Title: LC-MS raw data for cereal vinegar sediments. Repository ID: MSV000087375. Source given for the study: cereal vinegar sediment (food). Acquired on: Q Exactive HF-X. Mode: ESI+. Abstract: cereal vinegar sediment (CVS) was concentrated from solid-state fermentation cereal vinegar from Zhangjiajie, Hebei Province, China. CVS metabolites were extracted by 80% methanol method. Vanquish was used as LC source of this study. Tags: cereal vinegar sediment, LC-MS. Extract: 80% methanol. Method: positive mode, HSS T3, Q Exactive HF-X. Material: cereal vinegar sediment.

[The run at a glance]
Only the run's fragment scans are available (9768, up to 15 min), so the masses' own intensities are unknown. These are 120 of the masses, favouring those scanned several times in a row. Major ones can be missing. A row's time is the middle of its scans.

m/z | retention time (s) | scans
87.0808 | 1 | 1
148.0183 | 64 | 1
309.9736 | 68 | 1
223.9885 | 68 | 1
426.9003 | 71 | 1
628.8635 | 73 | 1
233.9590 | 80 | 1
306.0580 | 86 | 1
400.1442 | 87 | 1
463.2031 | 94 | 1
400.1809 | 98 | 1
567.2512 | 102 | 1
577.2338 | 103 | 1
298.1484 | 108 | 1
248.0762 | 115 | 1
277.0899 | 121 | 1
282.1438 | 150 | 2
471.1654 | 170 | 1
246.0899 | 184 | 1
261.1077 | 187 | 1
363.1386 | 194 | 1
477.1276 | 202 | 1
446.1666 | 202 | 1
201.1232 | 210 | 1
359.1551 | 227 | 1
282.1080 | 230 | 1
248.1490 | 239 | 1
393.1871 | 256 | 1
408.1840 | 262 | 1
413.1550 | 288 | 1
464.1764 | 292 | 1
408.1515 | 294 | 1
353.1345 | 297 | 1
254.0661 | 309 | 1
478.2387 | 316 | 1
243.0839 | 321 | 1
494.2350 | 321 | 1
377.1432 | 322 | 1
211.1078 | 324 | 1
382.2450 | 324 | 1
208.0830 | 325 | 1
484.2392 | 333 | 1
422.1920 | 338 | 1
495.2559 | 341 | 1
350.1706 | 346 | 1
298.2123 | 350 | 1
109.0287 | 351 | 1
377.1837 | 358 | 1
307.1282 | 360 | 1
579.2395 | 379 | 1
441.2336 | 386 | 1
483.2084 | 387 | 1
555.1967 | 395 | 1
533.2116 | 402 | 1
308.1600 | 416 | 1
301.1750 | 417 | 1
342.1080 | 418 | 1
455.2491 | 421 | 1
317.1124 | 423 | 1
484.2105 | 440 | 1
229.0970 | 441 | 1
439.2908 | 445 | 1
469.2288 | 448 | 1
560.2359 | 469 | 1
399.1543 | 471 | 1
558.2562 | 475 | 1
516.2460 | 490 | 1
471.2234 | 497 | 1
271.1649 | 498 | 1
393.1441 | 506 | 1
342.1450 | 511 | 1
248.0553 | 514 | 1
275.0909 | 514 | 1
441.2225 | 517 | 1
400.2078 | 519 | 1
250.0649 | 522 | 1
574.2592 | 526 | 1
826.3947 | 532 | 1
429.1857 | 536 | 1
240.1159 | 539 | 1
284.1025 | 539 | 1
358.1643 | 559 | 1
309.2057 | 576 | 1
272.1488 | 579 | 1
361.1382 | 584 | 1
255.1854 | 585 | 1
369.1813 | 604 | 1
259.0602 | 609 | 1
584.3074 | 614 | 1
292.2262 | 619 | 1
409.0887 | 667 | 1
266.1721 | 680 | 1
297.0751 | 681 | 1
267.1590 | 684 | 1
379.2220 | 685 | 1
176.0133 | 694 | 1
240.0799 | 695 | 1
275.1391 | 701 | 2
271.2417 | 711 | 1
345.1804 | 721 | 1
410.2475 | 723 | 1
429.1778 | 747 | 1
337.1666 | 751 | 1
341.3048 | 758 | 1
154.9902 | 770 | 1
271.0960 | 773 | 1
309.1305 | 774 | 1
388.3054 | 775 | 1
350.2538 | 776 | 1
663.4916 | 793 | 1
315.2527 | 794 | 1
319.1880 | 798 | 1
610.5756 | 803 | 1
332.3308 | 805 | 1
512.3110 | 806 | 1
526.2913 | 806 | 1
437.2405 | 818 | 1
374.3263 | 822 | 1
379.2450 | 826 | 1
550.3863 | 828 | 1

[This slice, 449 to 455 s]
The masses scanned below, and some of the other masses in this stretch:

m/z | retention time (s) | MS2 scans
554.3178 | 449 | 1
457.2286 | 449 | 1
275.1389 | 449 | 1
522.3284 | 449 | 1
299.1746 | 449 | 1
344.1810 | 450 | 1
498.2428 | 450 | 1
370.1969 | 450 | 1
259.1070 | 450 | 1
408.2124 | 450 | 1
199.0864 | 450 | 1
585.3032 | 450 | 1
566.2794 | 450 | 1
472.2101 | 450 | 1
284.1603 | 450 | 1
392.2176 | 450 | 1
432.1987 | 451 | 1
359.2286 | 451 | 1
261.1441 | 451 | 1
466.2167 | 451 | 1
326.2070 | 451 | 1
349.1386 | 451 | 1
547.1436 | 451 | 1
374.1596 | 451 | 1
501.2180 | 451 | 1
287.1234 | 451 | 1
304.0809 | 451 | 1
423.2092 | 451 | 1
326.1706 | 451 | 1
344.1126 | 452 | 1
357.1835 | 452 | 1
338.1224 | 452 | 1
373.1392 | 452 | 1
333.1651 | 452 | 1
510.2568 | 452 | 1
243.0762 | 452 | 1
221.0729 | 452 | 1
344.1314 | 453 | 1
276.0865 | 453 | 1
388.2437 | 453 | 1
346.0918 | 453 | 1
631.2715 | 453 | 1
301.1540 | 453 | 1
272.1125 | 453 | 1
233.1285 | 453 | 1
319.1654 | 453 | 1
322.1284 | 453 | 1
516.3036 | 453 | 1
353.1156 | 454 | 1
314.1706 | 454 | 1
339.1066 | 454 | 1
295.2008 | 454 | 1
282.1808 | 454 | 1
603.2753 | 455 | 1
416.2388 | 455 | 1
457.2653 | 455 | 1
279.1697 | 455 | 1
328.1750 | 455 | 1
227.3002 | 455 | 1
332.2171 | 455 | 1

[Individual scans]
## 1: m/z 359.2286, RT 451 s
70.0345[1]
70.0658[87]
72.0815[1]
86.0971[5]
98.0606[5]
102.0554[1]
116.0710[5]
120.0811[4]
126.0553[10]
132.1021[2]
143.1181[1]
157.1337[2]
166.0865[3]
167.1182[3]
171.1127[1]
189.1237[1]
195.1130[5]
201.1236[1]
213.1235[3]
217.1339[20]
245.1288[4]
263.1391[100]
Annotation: Best ion formula, uncertain: C16H31N4O5+. The call may need more than this one scan.
Peaks:
  70.0658 C4H8N+
  86.0971 C5H12N+
  98.0606 C5H8NO+
  116.0710 C5H10NO2+
  126.0553 C6H8NO2+
  195.1130 C10H15N2O2+
  217.1339 C13H17N2O+
Ranked candidates for C16H30N4O5 [M+H]+:
  Gln-Val-Leu, CC(C)CC(NC(=O)C(NC(=O)C(N)CCC(N)=O)C(C)C)C(=O)O 10%
  something else 90%

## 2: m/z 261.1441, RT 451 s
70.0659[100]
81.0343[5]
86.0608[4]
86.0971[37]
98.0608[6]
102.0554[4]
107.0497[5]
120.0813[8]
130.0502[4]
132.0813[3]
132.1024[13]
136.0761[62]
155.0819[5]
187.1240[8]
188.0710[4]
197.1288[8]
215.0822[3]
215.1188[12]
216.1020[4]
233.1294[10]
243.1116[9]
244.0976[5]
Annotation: Ion C11H21N2O5+, likely [M+H]+ of C11H20N2O5; structure open.
Peaks:
  70.0659 C4H8N+
  81.0343 C5H5O+
  86.0971 C5H12N+
  98.0608 C5H8NO+
  107.0497 C7H7O+
  120.0813 C8H10N+
  132.1024 C6H14NO2+
  136.0761 C8H10NO+
  155.0819 C7H11N2O2+
  197.1288 C10H17N2O2+ (CH2O2 + H2O lost)

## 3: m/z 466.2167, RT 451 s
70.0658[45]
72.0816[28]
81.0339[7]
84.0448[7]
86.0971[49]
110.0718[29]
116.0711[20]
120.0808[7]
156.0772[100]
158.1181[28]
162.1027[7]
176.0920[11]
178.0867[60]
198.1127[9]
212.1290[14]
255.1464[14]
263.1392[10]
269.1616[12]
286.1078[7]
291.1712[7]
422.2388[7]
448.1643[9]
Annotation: Best ion formula, uncertain: C22H32N3O8+. This ion alone may not settle the call.
Peaks:
  70.0658 C4H8N+
  72.0816 C4H10N+
  81.0339 C5H5O+
  84.0448 C4H6NO+
  86.0971 C5H12N+
  110.0718 C5H8N3+
  116.0711 C5H10NO2+
  120.0808 C8H10N+
  156.0772 C6H10N3O2+
  158.1181 C8H16NO2+
  162.1027 C9H12N3+
  176.0920 C7H14NO4+
  178.0867 C10H12NO2+
  198.1127 C10H16NO3+
  212.1290 C11H18NO3+
  263.1392 C14H19N2O3+
  269.1616 C11H25O7+
  286.1078 C16H16NO4+
  291.1712 C16H23N2O3+

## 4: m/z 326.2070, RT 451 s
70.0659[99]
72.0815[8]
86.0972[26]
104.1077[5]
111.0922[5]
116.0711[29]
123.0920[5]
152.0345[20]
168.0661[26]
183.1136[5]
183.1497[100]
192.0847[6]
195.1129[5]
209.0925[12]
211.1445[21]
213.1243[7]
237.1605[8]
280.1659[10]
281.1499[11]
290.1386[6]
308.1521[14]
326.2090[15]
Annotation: Ion C16H28N3O4+, likely [M+H]+ of C16H27N3O4; structure open.
Peaks:
  70.0659 C4H8N+
  72.0815 C4H10N+
  86.0972 C5H12N+
  104.1077 C5H14NO+
  111.0922 C6H11N2+
  116.0711 C5H10NO2+
  123.0920 C7H11N2+
  152.0345 C7H6NO3+
  168.0661 C8H10NO3+
  183.1136 C9H15N2O2+
  183.1497 C10H19N2O+
  195.1129 C10H15N2O2+
  209.0925 C10H13N2O3+
  211.1445 C11H19N2O2+
  213.1243 C10H17N2O3+
  237.1605 C13H21N2O2+ (C3H7NO2 lost)
  280.1659 C14H22N3O3+ (C2H6O lost)
  281.1499 C14H21N2O4+ (C2H7N lost)
  326.2090 C16H28N3O4+ precursor
Ranked candidates for C16H27N3O4 [M+H]+:
  Pro-Leu-Pro, CC(C)CC(NC(=O)C1CCCN1)C(=O)N1CCCC1C(=O)O 21%
  Pro-Ile-Pro, CCC(C)C(NC(=O)C1CCCN1)C(=O)N1CCCC1C(=O)O 18%
  something else 61%

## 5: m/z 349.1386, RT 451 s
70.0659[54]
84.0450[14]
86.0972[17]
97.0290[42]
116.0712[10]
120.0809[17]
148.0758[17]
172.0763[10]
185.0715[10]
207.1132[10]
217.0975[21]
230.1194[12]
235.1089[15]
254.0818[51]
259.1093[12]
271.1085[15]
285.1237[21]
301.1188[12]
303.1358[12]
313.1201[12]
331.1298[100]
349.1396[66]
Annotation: The ion is C17H21N2O6+.
Peaks:
  70.0659 C4H8N+
  84.0450 C4H6NO+
  86.0972 C5H12N+
  97.0290 C5H5O2+
  116.0712 C5H10NO2+
  120.0809 C8H10N+
  148.0758 C9H10NO+
  172.0763 C11H10NO+
  185.0715 C11H9N2O+
  207.1132 C11H15N2O2+
  217.0975 C12H13N2O2+
  230.1194 C14H16NO2+
  235.1089 C12H15N2O3+
  254.0818 C15H12NO3+
  259.1093 C14H15N2O3+ (C3H6O3 lost)
  271.1085 C15H15N2O3+ (C2H6O3 lost)
  285.1237 C16H17N2O3+ (CH2O2 + H2O lost)
  301.1188 C16H17N2O4+ (CH4O2 lost)
  303.1358 C16H19N2O4+ (CH2O2 lost)
  313.1201 C17H17N2O4+ (2 H2O lost)
  331.1298 C17H19N2O5+ (H2O lost)
  349.1396 C17H21N2O6+ precursor

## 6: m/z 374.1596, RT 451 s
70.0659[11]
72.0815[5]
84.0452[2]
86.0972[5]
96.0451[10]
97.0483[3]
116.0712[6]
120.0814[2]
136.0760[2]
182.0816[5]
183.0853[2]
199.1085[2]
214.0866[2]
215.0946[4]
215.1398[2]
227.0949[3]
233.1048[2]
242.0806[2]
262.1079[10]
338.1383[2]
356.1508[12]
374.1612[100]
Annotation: The ion is C20H24NO6+.
Peaks:
  70.0659 C4H8N+
  72.0815 C4H10N+
  84.0452 C4H6NO+
  86.0972 C5H12N+
  96.0451 C5H6NO+
  116.0712 C5H10NO2+
  120.0814 C8H10N+
  136.0760 C8H10NO+
  182.0816 C9H12NO3+
  214.0866 C13H12NO2+
  215.0946 C13H13NO2+•
  227.0949 C14H13NO2+•
  233.1048 C13H15NO3+•
  262.1079 C14H16NO4+
  356.1508 C20H22NO5+ (H2O lost)
  374.1612 C20H24NO6+ precursor

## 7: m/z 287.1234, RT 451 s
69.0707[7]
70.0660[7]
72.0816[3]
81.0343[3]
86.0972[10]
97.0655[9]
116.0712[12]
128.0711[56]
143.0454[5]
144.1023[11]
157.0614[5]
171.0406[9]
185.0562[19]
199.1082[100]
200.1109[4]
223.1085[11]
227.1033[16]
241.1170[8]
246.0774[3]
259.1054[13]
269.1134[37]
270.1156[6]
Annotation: Ion C12H19N2O6+, likely [M+H]+ of C12H18N2O6; structure open.
Peaks:
  69.0707 C5H9+
  70.0660 C4H8N+
  86.0972 C5H12N+
  97.0655 C6H9O+
  116.0712 C5H10NO2+
  128.0711 C6H10NO2+
  143.0454 C5H7N2O3+
  144.1023 C7H14NO2+
  157.0614 C6H9N2O3+
  171.0406 C6H7N2O4+
  185.0562 C7H9N2O4+
  199.1082 C9H15N2O3+ (C3H4O3 lost)
  223.1085 C11H15N2O3+ (CH2O2 + H2O lost)
  227.1033 C10H15N2O4+ (C2H4O2 lost)
  259.1054 C11H17NO6+•
  269.1134 C12H17N2O5+ (H2O lost)

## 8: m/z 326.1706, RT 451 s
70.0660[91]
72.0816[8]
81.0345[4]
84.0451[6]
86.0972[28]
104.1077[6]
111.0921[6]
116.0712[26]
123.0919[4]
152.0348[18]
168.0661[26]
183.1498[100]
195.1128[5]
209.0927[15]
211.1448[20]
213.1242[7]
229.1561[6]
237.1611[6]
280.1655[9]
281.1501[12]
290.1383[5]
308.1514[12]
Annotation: Ion C15H24N3O5+, likely [M+H]+ of C15H23N3O5; structure open.
Peaks:
  70.0660 C4H8N+
  72.0816 C4H10N+
  81.0345 C5H5O+
  84.0451 C4H6NO+
  86.0972 C5H12N+
  104.1077 C5H14NO+
  111.0921 C6H11N2+
  116.0712 C5H10NO2+
  123.0919 C7H11N2+
  152.0348 C7H6NO3+
  168.0661 C8H10NO3+
  183.1498 C10H19N2O+
  195.1128 C10H15N2O2+
  209.0927 C10H13N2O3+
  211.1448 C11H19N2O2+
  213.1242 C10H17N2O3+
  229.1561 C11H21N2O3+ (C4H3NO2 lost)
  237.1611 C13H21N2O2+ (C2H3NO3 lost)
  281.1501 C14H21N2O4+ (CH3NO lost)

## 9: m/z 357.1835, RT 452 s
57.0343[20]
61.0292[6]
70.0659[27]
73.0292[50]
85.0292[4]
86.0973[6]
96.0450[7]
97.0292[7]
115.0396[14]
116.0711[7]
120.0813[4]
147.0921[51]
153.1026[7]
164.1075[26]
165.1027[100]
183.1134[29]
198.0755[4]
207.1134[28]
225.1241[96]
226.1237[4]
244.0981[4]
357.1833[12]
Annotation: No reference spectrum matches. Candidate ion formulas, none certain: C17H29N2O4S+ 0.76. If right, neutral C17H28N2O4S, [M+H]+. If C17H29N2O4S+: fragments: 225.1241 C11H17N2O3+, 207.1134 C11H15N2O2+, 183.1134 C9H15N2O2+, 165.1027 C9H13N2O+, 164.1075 C10H14NO+, 153.1026 C8H13N2O+, 147.0921 C9H11N2+, 116.0711 C5H10NO2+, 115.0396 C5H7O3+, 97.0292 C5H5O2+, 96.0450 C5H6NO+, 86.0973 C5H12N+, 73.0292 C3H5O2+, 70.0659 C4H8N+, 61.0292 C2H5O2+, 57.0343 C3H5O+.

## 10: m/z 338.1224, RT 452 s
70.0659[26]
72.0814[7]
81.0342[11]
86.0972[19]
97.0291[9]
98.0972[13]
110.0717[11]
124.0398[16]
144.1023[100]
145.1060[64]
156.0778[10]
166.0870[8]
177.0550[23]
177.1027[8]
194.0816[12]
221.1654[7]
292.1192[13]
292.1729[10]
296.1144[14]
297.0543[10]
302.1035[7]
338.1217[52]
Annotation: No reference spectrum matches. Formula: undetermined. Losses from the precursor: C2H2O to 296.1144, CH2O2 to 292.1192. Low-mass fragments fit 166.0870 C9H12NO2+, 156.0778 C6H10N3O2+, 144.1023 C7H14NO2+, 124.0398 C6H6NO2+, 110.0717 C5H8N3+, 98.0972 C6H12N+, 97.0291 C5H5O2+, 86.0972 C5H12N+, 81.0342 C5H5O+, 72.0814 C4H10N+, 70.0659 C4H8N+.

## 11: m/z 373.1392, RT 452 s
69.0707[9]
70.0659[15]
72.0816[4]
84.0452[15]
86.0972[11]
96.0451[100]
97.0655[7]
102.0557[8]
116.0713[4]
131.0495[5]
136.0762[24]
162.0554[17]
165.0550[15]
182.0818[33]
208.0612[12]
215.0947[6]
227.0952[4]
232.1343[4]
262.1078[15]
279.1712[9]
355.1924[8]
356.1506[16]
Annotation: Best ion formula, uncertain: C19H21N2O6+.
Peaks:
  69.0707 C5H9+
  70.0659 C4H8N+
  72.0816 C4H10N+
  84.0452 C4H6NO+
  86.0972 C5H12N+
  96.0451 C5H6NO+
  97.0655 C6H9O+
  102.0557 C4H8NO2+
  116.0713 C5H10NO2+
  131.0495 C9H7O+
  136.0762 C8H10NO+
  162.0554 C9H8NO2+
  165.0550 C9H9O3+
  182.0818 C9H12NO3+
  208.0612 C10H10NO4+
  232.1343 C14H18NO2+
  262.1078 C14H16NO4+

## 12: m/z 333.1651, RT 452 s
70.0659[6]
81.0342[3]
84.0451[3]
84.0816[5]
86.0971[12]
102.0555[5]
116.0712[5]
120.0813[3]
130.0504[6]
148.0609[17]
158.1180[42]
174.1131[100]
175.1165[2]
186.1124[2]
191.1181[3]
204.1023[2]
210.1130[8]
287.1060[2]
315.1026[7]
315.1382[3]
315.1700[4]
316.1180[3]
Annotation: Ion C14H25N2O7+, likely [M+H]+ of C14H24N2O7; structure open. This scan alone may not settle the call.
Peaks:
  70.0659 C4H8N+
  84.0816 C5H10N+
  86.0971 C5H12N+
  102.0555 C4H8NO2+
  116.0712 C5H10NO2+
  130.0504 C5H8NO3+
  148.0609 C5H10NO4+
  158.1180 C8H16NO2+
  174.1131 C8H16NO3+
  210.1130 C11H16NO3+

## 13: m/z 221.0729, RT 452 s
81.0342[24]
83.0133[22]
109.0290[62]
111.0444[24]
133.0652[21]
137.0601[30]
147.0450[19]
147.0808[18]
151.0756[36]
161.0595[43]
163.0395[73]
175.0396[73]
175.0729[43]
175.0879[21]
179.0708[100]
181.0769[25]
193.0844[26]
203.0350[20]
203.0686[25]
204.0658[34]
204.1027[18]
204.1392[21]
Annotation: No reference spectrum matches. Formula: undetermined. Low-mass fragments fit 81.0342 C5H5O+.

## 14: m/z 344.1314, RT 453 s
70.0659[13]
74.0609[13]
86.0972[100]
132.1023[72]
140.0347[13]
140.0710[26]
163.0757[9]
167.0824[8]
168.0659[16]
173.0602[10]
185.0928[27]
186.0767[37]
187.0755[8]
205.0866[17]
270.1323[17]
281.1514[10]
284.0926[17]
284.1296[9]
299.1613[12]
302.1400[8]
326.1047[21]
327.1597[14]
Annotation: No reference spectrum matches. Candidate ion formulas, none certain: C13H23NNaO8+ 0.18. Losses from the precursor: C2H2O3 to 270.1323. Low-mass fragments fit 168.0659 C8H10NO3+, 140.0710 C7H10NO2+, 140.0347 C6H6NO3+, 132.1023 C6H14NO2+, 86.0972 C5H12N+, 74.0609 C3H8NO+, 70.0659 C4H8N+.

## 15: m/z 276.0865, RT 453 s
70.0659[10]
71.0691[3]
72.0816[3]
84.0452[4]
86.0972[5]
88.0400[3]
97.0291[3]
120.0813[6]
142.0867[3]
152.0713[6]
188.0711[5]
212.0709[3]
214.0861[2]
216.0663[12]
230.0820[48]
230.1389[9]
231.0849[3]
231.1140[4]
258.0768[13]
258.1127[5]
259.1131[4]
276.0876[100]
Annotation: The ion is C14H14NO5+.
Peaks:
  70.0659 C4H8N+
  84.0452 C4H6NO+
  88.0400 C3H6NO2+
  97.0291 C5H5O2+
  120.0813 C8H10N+
  152.0713 C8H10NO2+
  188.0711 C11H10NO2+ (C3H4O3 lost)
  212.0709 C13H10NO2+ (CH2O2 + H2O lost)
  216.0663 C12H10NO3+ (C2H4O2 lost)
  230.0820 C13H12NO3+ (CH2O2 lost)
  258.0768 C14H12NO4+ (H2O lost)
  276.0876 C14H14NO5+ precursor

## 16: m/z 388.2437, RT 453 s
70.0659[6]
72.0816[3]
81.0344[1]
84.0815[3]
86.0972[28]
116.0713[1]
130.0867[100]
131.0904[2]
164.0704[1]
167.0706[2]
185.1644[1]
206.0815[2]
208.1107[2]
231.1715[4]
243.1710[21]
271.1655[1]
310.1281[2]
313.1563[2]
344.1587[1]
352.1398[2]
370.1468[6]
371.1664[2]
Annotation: Ion C18H34N3O6+, likely [M+H]+ of C18H33N3O6; structure open.
Peaks:
  70.0659 C4H8N+
  86.0972 C5H12N+
  130.0867 C6H12NO2+
  231.1715 C11H23N2O3+
  243.1710 C12H23N2O3+

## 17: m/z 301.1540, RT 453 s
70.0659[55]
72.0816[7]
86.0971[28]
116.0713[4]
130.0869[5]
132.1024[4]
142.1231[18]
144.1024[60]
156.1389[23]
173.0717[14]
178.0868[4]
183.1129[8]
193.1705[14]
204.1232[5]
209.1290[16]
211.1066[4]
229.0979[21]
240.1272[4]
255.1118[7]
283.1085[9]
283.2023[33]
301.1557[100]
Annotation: Best ion formula, uncertain: C17H21N2O3+.
Peaks:
  70.0659 C4H8N+
  72.0816 C4H10N+
  86.0971 C5H12N+
  116.0713 C5H10NO2+
  130.0869 C6H12NO2+
  132.1024 C6H14NO2+
  142.1231 C8H16NO+
  144.1024 C7H14NO2+
  173.0717 C10H9N2O+
  178.0868 C10H12NO2+
  183.1129 C9H15N2O2+
  209.1290 C11H17N2O2+ (C6H4O lost)
  229.0979 C13H13N2O2+ (C4H8O lost)
  301.1557 C17H21N2O3+ precursor

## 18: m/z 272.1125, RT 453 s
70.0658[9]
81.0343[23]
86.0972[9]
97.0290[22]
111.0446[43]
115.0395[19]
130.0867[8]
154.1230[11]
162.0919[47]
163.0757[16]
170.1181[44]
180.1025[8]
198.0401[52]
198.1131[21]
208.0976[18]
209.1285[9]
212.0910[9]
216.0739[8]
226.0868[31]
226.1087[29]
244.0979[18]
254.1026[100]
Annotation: Ion C12H18NO6+, likely [M+H]+ of C12H17NO6; structure open.
Peaks:
  70.0658 C4H8N+
  81.0343 C5H5O+
  86.0972 C5H12N+
  97.0290 C5H5O2+
  111.0446 C6H7O2+
  115.0395 C5H7O3+
  130.0867 C6H12NO2+
  154.1230 C9H16NO+
  162.0919 C10H12NO+
  163.0757 C10H11O2+
  170.1181 C9H16NO2+
  180.1025 C10H14NO2+ (C2H4O4 lost)
  198.0401 C8H8NO5+ (C4H10O lost)
  198.1131 C10H16NO3+ (C2H2O3 lost)
  208.0976 C11H14NO3+ (CH2O2 + H2O lost)
  226.1087 C11H16NO4+ (CH2O2 lost)
  254.1026 C12H16NO5+ (H2O lost)

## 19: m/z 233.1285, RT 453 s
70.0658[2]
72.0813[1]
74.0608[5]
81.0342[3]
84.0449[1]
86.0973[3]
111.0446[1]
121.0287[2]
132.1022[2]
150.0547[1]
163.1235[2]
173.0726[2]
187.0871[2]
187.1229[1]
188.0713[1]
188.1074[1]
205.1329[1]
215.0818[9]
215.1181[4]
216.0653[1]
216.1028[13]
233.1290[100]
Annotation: The ion is C13H17N2O2+.
Peaks:
  70.0658 C4H8N+
  72.0813 C4H10N+
  74.0608 C3H8NO+
  81.0342 C5H5O+
  84.0449 C4H6NO+
  86.0973 C5H12N+
  111.0446 C6H7O2+
  121.0287 C7H5O2+
  150.0547 C8H8NO2+ (C5H9N lost)
  163.1235 C10H15N2+ (C3H2O2 lost)
  173.0726 C10H9N2O+ (C3H8O lost)
  187.0871 C11H11N2O+ (C2H6O lost)
  187.1229 C12H15N2+ (CH2O2 lost)
  188.0713 C11H10NO2+ (C2H7N lost)
  188.1074 C12H14NO+ (CH3NO lost)
  215.1181 C13H15N2O+ (H2O lost)
  216.1028 C13H14NO2+ (NH3 lost)
  233.1290 C13H17N2O2+ precursor

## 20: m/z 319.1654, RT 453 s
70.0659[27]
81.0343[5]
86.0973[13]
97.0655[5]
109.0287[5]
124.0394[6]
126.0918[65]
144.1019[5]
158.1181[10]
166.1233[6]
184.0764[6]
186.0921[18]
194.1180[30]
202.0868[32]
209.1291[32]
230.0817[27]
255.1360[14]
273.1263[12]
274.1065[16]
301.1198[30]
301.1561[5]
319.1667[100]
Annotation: Best ion formula, uncertain: C17H23N2O4+. This scan alone may not settle the call.
Peaks:
  70.0659 C4H8N+
  81.0343 C5H5O+
  86.0973 C5H12N+
  97.0655 C6H9O+
  109.0287 C6H5O2+
  124.0394 C6H6NO2+
  126.0918 C7H12NO+
  144.1019 C7H14NO2+
  158.1181 C8H16NO2+
  166.1233 C10H16NO+
  184.0764 C12H10NO+
  186.0921 C12H12NO+
  194.1180 C11H16NO2+
  202.0868 C12H12NO2+
  209.1291 C11H17N2O2+
  230.0817 C13H12NO3+ (C4H11NO lost)
  301.1561 C17H21N2O3+ (H2O lost)
  319.1667 C17H23N2O4+ precursor

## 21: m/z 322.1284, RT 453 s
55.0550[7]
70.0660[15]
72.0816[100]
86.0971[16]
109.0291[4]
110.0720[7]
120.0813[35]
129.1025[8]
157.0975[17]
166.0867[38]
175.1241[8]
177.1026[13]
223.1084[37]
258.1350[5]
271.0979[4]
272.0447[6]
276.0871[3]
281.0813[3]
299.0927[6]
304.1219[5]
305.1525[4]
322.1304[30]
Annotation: Best ion formula, uncertain: C16H20NO6+.
Peaks:
  55.0550 C4H7+
  70.0660 C4H8N+
  72.0816 C4H10N+
  86.0971 C5H12N+
  120.0813 C8H10N+
  166.0867 C9H12NO2+
  322.1304 C16H20NO6+ precursor

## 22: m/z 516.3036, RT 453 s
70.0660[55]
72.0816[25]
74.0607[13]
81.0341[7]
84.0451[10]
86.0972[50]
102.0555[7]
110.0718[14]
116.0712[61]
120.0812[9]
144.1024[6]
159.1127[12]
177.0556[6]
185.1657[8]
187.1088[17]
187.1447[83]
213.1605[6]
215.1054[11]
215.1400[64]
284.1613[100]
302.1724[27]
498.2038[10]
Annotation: Ion C23H42N5O8+, likely [M+H]+ of C23H41N5O8; structure open.
Peaks:
  70.0660 C4H8N+
  72.0816 C4H10N+
  74.0607 C3H8NO+
  81.0341 C5H5O+
  84.0451 C4H6NO+
  86.0972 C5H12N+
  102.0555 C4H8NO2+
  110.0718 C5H8N3+
  116.0712 C5H10NO2+
  120.0812 C8H10N+
  144.1024 C7H14NO2+
  159.1127 C7H15N2O2+
  177.0556 C10H9O3+
  185.1657 C10H21N2O+
  187.1088 C8H15N2O3+
  187.1447 C9H19N2O2+
  213.1605 C11H21N2O2+
  215.1054 C12H13N3O+•
  215.1400 C10H19N2O3+
  284.1613 C13H22N3O4+
  302.1724 C13H24N3O5+

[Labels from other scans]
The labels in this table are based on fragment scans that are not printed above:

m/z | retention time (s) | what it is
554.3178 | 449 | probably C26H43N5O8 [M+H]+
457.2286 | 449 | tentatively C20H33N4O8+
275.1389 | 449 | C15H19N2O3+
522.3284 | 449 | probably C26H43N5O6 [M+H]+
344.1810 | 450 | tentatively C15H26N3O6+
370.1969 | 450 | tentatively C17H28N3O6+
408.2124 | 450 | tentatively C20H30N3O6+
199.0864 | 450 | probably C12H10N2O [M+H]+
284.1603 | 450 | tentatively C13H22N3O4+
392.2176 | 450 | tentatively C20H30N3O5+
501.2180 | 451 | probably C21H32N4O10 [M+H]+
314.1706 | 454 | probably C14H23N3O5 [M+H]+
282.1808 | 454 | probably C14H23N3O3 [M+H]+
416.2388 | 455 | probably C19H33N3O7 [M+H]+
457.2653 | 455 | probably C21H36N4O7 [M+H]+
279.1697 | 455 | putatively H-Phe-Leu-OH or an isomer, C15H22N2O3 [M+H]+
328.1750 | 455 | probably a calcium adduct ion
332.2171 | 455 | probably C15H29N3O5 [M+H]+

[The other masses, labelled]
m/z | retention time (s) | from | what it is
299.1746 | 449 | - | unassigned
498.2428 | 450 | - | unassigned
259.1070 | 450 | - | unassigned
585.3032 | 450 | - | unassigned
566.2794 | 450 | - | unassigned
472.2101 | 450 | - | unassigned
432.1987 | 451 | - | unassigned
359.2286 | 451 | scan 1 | tentatively C16H31N4O5+
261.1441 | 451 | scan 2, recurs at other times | probably C11H20N2O5 [M+H]+ (perhaps background, or a peak's tail)
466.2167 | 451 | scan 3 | tentatively C22H32N3O8+
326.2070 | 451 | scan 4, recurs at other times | probably C16H27N3O4 [M+H]+ (perhaps background, or a peak's tail)
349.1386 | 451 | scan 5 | C17H21N2O6+
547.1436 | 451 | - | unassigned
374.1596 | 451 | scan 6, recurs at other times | C20H24NO6+ (perhaps background, or a peak's tail)
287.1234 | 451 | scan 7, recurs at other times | probably C12H18N2O6 [M+H]+ (perhaps background, or a peak's tail)
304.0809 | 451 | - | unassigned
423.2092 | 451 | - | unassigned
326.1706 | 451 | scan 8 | probably C15H23N3O5 [M+H]+
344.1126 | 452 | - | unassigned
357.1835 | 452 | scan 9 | unassigned
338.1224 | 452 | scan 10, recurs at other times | unassigned (perhaps background, or a peak's tail)
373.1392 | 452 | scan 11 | tentatively C19H21N2O6+
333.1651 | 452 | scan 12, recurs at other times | probably C14H24N2O7 [M+H]+ (perhaps background, or a peak's tail)
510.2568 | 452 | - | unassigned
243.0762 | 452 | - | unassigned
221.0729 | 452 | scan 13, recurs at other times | unassigned (perhaps background, or a peak's tail)
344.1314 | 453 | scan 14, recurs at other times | unassigned (perhaps background, or a peak's tail)
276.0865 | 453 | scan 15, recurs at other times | C14H14NO5+ (perhaps background, or a peak's tail)
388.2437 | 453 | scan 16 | probably C18H33N3O6 [M+H]+
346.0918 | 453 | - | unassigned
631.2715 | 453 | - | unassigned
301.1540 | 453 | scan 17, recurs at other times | tentatively C17H21N2O3+ (perhaps background, or a peak's tail)
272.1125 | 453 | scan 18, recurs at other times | probably C12H17NO6 [M+H]+ (perhaps background, or a peak's tail)
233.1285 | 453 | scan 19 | C13H17N2O2+
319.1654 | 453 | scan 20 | tentatively C17H23N2O4+
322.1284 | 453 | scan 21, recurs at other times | tentatively C16H20NO6+ (perhaps background, or a peak's tail)
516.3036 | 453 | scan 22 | probably C23H41N5O8 [M+H]+
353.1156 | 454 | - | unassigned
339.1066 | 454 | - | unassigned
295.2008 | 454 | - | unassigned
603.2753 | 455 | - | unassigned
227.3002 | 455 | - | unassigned